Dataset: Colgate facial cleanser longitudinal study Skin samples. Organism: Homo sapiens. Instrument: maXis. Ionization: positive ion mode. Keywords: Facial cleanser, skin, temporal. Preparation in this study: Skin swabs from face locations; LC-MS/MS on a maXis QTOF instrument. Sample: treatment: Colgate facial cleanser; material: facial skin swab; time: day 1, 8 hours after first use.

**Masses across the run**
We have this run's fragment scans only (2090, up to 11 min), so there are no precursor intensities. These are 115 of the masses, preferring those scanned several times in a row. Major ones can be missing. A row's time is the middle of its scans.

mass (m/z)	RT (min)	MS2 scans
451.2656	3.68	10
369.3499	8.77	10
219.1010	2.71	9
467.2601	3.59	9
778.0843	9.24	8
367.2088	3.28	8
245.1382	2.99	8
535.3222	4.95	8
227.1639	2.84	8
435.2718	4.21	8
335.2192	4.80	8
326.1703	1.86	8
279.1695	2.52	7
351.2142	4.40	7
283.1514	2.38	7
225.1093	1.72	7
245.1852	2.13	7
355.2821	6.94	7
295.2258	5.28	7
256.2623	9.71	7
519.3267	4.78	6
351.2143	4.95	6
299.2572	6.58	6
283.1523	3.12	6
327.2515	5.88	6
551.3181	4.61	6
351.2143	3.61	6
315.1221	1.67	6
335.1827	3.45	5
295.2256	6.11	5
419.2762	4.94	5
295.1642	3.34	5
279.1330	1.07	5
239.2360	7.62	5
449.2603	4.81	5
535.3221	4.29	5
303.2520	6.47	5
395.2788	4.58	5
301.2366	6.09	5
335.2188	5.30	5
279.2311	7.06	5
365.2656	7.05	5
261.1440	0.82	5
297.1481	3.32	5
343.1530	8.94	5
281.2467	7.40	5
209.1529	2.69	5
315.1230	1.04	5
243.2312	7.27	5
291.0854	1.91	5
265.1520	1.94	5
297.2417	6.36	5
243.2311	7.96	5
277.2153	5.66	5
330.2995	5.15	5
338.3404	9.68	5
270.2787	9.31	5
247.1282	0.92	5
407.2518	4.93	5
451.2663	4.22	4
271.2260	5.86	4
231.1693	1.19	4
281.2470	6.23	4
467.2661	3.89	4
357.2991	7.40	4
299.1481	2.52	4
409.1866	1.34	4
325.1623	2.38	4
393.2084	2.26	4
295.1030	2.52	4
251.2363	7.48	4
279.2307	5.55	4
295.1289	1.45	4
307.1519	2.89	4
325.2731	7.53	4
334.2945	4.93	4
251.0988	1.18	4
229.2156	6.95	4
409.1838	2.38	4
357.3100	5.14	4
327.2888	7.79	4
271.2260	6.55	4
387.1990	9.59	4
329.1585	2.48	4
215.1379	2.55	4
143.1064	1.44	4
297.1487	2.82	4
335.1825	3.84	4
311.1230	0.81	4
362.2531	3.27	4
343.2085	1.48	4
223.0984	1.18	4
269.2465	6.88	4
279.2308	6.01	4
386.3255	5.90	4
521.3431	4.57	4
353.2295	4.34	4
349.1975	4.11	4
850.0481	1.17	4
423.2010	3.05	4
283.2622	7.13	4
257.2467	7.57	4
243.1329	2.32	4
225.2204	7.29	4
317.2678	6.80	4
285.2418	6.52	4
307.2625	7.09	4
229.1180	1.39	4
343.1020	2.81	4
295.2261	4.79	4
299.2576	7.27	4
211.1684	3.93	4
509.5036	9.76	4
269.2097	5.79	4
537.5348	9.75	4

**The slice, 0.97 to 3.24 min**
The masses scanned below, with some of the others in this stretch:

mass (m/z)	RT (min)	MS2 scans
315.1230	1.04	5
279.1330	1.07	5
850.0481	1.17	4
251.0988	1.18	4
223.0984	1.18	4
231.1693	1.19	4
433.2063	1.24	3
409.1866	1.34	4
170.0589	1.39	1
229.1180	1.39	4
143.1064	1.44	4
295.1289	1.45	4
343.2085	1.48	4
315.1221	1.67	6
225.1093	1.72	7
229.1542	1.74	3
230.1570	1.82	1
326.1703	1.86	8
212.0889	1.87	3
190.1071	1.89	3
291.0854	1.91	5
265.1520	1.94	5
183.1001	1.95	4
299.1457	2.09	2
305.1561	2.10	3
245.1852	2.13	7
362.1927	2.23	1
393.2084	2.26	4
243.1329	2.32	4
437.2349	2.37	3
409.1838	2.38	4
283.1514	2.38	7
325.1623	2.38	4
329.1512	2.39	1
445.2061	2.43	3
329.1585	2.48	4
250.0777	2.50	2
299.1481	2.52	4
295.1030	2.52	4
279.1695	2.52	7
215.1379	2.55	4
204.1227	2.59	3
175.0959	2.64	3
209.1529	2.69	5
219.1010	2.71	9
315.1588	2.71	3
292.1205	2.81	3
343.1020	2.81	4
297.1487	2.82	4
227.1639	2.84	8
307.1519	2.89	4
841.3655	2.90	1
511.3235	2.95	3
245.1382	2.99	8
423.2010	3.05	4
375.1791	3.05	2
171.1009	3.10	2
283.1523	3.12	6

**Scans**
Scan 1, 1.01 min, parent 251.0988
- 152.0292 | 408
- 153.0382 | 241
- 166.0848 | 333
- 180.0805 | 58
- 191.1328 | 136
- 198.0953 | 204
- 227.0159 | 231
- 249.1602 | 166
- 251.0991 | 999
Best ion formula, uncertain: C10H16N2NaO4+. Another ion of the same compound would help confirm this.

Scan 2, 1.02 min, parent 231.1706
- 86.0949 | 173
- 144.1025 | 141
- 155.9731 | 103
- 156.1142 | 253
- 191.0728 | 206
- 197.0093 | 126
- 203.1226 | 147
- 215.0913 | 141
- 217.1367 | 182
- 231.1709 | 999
Best ion formula, uncertain: C11H23N2O3+. This scan alone may not settle the call.

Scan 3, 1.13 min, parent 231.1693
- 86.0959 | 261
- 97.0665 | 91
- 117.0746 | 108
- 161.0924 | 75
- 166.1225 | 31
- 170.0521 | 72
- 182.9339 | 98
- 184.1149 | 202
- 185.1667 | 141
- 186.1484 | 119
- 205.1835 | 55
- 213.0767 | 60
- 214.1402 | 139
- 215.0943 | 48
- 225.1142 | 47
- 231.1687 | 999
C11H23N2O3+; most likely C11H22N2O3 as [M+H]+. No structure assigned.

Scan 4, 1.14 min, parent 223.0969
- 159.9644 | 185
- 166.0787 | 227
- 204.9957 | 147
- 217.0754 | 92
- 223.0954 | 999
Best ion formula, uncertain: C12H15O4+. This scan alone may not settle the call.

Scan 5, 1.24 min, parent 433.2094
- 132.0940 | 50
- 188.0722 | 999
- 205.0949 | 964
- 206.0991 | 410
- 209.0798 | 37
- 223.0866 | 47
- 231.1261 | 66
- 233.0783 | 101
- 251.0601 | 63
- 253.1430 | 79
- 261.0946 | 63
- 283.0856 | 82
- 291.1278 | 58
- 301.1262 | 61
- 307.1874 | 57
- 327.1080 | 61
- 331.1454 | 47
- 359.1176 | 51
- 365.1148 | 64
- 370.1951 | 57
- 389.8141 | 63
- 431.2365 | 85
Best ion formula, uncertain: C21H29N4O6+. This scan alone may not settle the call.

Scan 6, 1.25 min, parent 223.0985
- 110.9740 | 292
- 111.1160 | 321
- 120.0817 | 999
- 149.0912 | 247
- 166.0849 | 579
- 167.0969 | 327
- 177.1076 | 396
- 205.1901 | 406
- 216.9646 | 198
By mass alone: 149.0912 C5H13N2O3+, 111.1160 C8H15+. No confident formula. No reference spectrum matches.

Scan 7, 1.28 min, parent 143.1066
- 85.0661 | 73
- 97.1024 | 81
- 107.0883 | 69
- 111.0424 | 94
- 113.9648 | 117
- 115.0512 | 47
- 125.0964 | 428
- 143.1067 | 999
The ion is C8H15O2+. This scan alone may not settle the call.

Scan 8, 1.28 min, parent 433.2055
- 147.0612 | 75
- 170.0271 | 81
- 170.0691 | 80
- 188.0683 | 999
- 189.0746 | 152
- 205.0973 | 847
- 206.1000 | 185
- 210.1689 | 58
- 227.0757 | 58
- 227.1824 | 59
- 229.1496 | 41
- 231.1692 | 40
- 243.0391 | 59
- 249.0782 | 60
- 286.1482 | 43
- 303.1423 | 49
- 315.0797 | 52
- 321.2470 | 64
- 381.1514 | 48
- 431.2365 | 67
C21H29N4O6+; most likely C21H28N4O6 as [M+H]+. No structure assigned. This scan alone may not settle the call.
Peak formulas, by exact mass: 205.0973 C11H13N2O2+ | 227.0757 C8H11N4O4+ | 243.0391 C12H7N2O4+

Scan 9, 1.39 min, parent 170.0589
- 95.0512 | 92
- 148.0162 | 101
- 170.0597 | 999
Best ion formula, uncertain: C11H8NO+. Possibly formed in the source.

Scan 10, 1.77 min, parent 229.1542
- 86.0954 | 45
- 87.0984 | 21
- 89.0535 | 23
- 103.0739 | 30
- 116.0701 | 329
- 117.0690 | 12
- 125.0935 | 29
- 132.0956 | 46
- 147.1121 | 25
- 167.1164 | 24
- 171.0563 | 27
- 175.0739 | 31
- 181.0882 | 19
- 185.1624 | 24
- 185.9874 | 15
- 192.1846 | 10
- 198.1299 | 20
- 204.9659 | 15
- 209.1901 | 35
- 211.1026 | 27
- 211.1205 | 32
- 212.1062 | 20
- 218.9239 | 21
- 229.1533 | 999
C11H21N2O3+; most likely C11H20N2O3 as [M+H]+. No structure assigned. Class: Carboxylic acids and derivatives.
Peak formulas, by exact mass: 86.0954 C5H12N+ | 116.0701 C5H10NO2+ | 147.1121 C6H15N2O2+ | 167.1164 C9H15N2O+ | 229.1533 precursor
Candidates for C11H20N2O3 [M+H]+, with the chance of each: H-Ile-Pro-OH, CCC(C)C(N)C(=O)N1CCCC1C(=O)O (0.06) | Leucylproline, CC(C)CC(N)C(=O)N1CCCC1C(=O)O (0.04) | other (0.90)

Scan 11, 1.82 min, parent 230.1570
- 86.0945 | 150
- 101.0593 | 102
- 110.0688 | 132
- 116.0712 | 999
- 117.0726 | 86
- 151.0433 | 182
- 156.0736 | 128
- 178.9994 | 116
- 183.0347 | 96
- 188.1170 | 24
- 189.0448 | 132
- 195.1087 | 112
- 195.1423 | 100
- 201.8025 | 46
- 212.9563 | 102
C11H21N2O3+; most likely C11H20N2O3 as [M+H]+. No structure assigned. Class: Carboxylic acids and derivatives. What was isolated is the M+1 isotope of that ion.

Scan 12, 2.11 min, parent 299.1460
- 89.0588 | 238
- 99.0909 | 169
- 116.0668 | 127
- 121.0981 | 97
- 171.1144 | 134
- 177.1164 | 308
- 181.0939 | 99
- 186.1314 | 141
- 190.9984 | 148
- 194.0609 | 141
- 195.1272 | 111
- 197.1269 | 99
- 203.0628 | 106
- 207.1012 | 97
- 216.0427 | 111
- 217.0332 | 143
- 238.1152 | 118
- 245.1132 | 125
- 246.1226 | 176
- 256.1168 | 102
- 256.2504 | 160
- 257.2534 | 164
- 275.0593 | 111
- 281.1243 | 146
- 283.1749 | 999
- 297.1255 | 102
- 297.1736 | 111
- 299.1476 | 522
Losses from the precursor: 3 H2O to 245.1132. By mass alone: 99.0909 C5H11N2+, 89.0588 C4H9O2+. Commonly read as 89.0588 (polyethylene glycol unit), though other structures fit. No confident formula. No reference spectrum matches.

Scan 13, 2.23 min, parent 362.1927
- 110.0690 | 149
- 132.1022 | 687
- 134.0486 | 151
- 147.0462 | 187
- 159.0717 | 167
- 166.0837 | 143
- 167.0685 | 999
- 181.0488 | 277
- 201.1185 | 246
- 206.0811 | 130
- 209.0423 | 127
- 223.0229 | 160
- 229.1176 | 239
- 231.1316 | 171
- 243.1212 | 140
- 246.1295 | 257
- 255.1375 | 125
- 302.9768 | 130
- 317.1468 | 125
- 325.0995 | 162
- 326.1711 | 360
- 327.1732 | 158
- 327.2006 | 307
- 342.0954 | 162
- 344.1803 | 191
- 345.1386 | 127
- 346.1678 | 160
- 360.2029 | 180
Losses from the precursor: 2 H2O to 326.1711. By mass alone: 132.1022 C6H14NO2+. No confident formula. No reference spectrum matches.

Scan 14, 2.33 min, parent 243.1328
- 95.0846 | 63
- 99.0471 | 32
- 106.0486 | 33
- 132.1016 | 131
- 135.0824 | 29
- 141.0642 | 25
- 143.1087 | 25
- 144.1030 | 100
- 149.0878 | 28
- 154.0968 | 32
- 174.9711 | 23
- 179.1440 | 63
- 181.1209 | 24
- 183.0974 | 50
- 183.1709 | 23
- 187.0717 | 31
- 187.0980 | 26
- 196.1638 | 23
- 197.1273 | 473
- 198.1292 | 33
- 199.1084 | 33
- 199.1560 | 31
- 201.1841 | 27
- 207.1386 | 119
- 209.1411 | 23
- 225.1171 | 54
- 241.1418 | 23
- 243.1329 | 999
C11H19N2O4+; most likely C11H18N2O4 as [M+H]+. No structure assigned. Class: Carboxylic acids and derivatives.
Peak formulas, by exact mass: 95.0846 C7H11+ | 106.0486 C3H8NO3+ | 132.1016 C6H14NO2+ | 197.1273 C10H17N2O2+ | 243.1329 precursor
Candidates for C11H18N2O4 [M+H]+, with the chance of each: Pyroglutamylleucine, CC(C)CC(NC(=O)C1CCC(=O)N1)C(=O)O (0.30) | PyroglutamylIsoleucine, CCC(C)C(NC(=O)C1CCC(=O)N1)C(=O)O (0.11) | other (0.59)

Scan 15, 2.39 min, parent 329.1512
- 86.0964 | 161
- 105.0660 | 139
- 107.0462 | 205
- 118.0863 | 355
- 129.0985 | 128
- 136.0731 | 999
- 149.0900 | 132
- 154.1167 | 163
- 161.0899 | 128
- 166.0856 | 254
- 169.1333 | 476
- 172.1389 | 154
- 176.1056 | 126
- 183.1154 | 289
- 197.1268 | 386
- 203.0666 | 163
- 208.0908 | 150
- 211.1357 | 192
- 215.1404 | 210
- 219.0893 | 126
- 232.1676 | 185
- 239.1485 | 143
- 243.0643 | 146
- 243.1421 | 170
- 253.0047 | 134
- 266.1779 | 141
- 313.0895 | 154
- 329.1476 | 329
By mass alone: 169.1333 C9H17N2O+, 118.0863 C5H12NO2+, 86.0964 C5H12N+. Commonly read as 86.0964 (leucine or isoleucine immonium), though other structures fit. No confident formula. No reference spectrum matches.

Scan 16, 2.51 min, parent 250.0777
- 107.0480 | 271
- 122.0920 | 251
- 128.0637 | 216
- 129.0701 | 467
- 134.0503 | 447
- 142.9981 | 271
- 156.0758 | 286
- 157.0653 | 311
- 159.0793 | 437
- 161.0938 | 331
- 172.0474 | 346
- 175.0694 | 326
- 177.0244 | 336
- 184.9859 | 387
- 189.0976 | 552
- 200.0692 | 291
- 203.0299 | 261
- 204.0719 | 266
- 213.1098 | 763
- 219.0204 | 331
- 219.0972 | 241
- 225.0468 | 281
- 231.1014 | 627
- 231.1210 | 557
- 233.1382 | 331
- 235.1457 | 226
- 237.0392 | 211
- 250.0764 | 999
Losses from the precursor: CH2O2 to 204.0719. By mass alone: 156.0758 C6H10N3O2+. No confident formula. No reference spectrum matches.

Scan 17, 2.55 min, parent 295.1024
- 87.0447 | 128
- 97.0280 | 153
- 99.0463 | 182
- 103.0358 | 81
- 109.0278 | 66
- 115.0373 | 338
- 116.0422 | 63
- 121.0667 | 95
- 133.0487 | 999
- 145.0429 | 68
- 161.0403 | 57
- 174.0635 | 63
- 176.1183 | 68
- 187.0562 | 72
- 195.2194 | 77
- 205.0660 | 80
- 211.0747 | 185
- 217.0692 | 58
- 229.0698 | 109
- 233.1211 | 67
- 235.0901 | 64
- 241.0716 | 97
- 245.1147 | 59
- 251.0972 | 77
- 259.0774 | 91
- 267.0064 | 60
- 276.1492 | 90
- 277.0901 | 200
The ion is C11H19O9+.
Peak formulas, by exact mass: 87.0447 C4H7O2+ | 97.0280 C5H5O2+ | 109.0278 C6H5O2+ | 133.0487 C5H9O4+ | 217.0692 C9H13O6+ | 229.0698 C10H13O6+ | 277.0901 C11H17O8+

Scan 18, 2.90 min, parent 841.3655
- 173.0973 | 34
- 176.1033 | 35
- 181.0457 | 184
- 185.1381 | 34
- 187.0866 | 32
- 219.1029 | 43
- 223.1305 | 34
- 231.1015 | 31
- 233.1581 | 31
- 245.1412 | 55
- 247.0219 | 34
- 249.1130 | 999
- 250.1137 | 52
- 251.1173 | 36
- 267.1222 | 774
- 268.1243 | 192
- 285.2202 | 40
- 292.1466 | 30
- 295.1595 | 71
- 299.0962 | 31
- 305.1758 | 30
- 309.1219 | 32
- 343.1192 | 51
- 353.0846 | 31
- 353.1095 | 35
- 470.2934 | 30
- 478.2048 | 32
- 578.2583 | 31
Best ion formula, uncertain: C44H57O16+. Another ion of the same compound would help confirm this.

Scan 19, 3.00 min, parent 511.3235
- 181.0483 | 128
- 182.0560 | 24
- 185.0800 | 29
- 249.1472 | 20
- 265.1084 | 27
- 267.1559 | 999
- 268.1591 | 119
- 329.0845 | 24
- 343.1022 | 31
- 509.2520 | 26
The ion is C26H48NaO8+.
Peak formulas, by exact mass: 181.0483 C9H9O4+ | 267.1559 C13H24NaO4+

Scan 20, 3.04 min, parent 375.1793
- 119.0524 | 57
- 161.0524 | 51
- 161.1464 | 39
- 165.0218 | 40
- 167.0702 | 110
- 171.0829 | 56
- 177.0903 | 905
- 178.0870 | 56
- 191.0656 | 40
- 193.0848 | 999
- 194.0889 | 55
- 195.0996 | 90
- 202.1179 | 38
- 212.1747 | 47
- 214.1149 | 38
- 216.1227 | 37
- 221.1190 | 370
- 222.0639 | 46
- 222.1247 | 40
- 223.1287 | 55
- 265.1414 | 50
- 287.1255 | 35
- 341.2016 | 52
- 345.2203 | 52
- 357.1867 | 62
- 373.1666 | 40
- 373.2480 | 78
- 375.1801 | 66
C21H27O6+; most likely C21H26O6 as [M+H]+. No structure assigned.
Peak formulas, by exact mass: 167.0702 C9H11O3+ | 177.0903 C11H13O2+ | 193.0848 C11H13O3+ | 265.1414 C15H21O4+ | 375.1801 precursor
Candidates for C21H26O6 [M+H]+, with the chance of each: C=CCc1cc(OC)c(OC(C)C(O)c2ccc(O)c(OC)c2)c(OC)c1 (0.24) | other (0.76)

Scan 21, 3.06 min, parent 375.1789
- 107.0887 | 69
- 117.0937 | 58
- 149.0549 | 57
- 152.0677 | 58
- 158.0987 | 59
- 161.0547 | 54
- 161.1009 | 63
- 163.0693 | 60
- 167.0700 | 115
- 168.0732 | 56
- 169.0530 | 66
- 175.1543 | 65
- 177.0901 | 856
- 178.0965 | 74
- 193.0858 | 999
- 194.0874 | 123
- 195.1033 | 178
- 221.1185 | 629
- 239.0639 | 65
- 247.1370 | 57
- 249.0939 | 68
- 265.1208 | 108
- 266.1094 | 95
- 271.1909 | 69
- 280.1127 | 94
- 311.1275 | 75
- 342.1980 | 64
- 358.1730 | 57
C21H27O6+; most likely C21H26O6 as [M+H]+. No structure assigned.
Peak formulas, by exact mass: 167.0700 C9H11O3+ | 177.0901 C11H13O2+ | 193.0858 C11H13O3+ | 265.1208 C18H17O2+ | 311.1275 C19H19O4+

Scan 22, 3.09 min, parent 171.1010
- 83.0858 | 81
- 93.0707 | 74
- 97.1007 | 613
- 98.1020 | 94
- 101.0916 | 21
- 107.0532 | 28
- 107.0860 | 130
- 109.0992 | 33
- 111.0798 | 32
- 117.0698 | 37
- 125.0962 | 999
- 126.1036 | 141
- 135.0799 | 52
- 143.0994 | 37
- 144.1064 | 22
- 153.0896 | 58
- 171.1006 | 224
The ion is C9H15O3+.
Peak formulas, by exact mass: 83.0858 C6H11+ | 97.1007 C7H13+ | 107.0860 C8H11+ | 125.0962 C8H13O+ | 135.0799 C9H11O+ | 153.0896 C9H13O2+ | 171.1006 precursor

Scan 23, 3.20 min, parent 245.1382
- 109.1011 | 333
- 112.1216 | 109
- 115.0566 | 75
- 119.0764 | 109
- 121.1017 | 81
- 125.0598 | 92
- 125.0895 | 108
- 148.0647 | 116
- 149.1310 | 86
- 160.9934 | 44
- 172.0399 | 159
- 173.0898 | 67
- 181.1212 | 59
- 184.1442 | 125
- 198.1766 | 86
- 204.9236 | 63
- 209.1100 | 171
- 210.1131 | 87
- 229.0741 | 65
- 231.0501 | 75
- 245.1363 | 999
Best ion formula, uncertain: C12H21O5+. This scan alone may not settle the call.

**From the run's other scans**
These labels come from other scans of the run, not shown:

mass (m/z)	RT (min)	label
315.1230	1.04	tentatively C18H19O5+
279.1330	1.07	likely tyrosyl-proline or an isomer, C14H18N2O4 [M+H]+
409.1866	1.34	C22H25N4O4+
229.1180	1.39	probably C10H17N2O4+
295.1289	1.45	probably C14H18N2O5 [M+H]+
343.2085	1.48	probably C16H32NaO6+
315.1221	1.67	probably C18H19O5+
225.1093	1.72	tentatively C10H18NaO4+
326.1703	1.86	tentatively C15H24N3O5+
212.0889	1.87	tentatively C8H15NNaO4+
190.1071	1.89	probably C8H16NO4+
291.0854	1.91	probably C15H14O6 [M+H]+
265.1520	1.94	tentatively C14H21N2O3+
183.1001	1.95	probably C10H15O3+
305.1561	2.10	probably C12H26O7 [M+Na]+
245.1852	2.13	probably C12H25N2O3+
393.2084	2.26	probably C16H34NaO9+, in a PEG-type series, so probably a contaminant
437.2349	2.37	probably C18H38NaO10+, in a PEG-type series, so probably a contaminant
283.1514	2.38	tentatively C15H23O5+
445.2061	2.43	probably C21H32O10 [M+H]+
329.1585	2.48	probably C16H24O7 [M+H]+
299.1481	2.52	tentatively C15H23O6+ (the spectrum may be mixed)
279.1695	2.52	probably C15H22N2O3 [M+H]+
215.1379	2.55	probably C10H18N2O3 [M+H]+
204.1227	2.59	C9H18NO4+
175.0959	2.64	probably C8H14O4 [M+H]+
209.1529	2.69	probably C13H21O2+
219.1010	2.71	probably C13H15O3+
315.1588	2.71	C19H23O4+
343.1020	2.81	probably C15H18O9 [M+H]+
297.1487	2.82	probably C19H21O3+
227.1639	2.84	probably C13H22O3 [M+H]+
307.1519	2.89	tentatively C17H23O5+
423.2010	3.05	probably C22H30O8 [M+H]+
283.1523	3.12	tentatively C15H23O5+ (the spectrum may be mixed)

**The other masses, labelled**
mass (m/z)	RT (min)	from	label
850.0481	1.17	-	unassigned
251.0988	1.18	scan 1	tentatively C10H16N2NaO4+
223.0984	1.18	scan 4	tentatively C12H15O4+
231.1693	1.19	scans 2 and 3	probably C11H22N2O3 [M+H]+
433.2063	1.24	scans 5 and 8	probably C21H28N4O6 [M+H]+
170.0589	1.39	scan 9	tentatively C11H8NO+
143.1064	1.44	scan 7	probably C8H15O2+
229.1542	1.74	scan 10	probably C11H20N2O3 [M+H]+
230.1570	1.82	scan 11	perhaps an isotope peak of C11H21N2O3+
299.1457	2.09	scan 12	unassigned
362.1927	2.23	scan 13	unassigned
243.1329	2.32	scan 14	probably C11H18N2O4 [M+H]+
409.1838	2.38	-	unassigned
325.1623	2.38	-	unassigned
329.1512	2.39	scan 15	unassigned
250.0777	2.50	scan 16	unassigned
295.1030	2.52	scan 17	C11H19O9+
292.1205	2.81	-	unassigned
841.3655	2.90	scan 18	tentatively C44H57O16+
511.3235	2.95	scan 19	C26H48NaO8+
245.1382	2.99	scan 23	tentatively C12H21O5+
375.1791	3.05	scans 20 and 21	probably C21H26O6 [M+H]+
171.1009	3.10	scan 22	C9H15O3+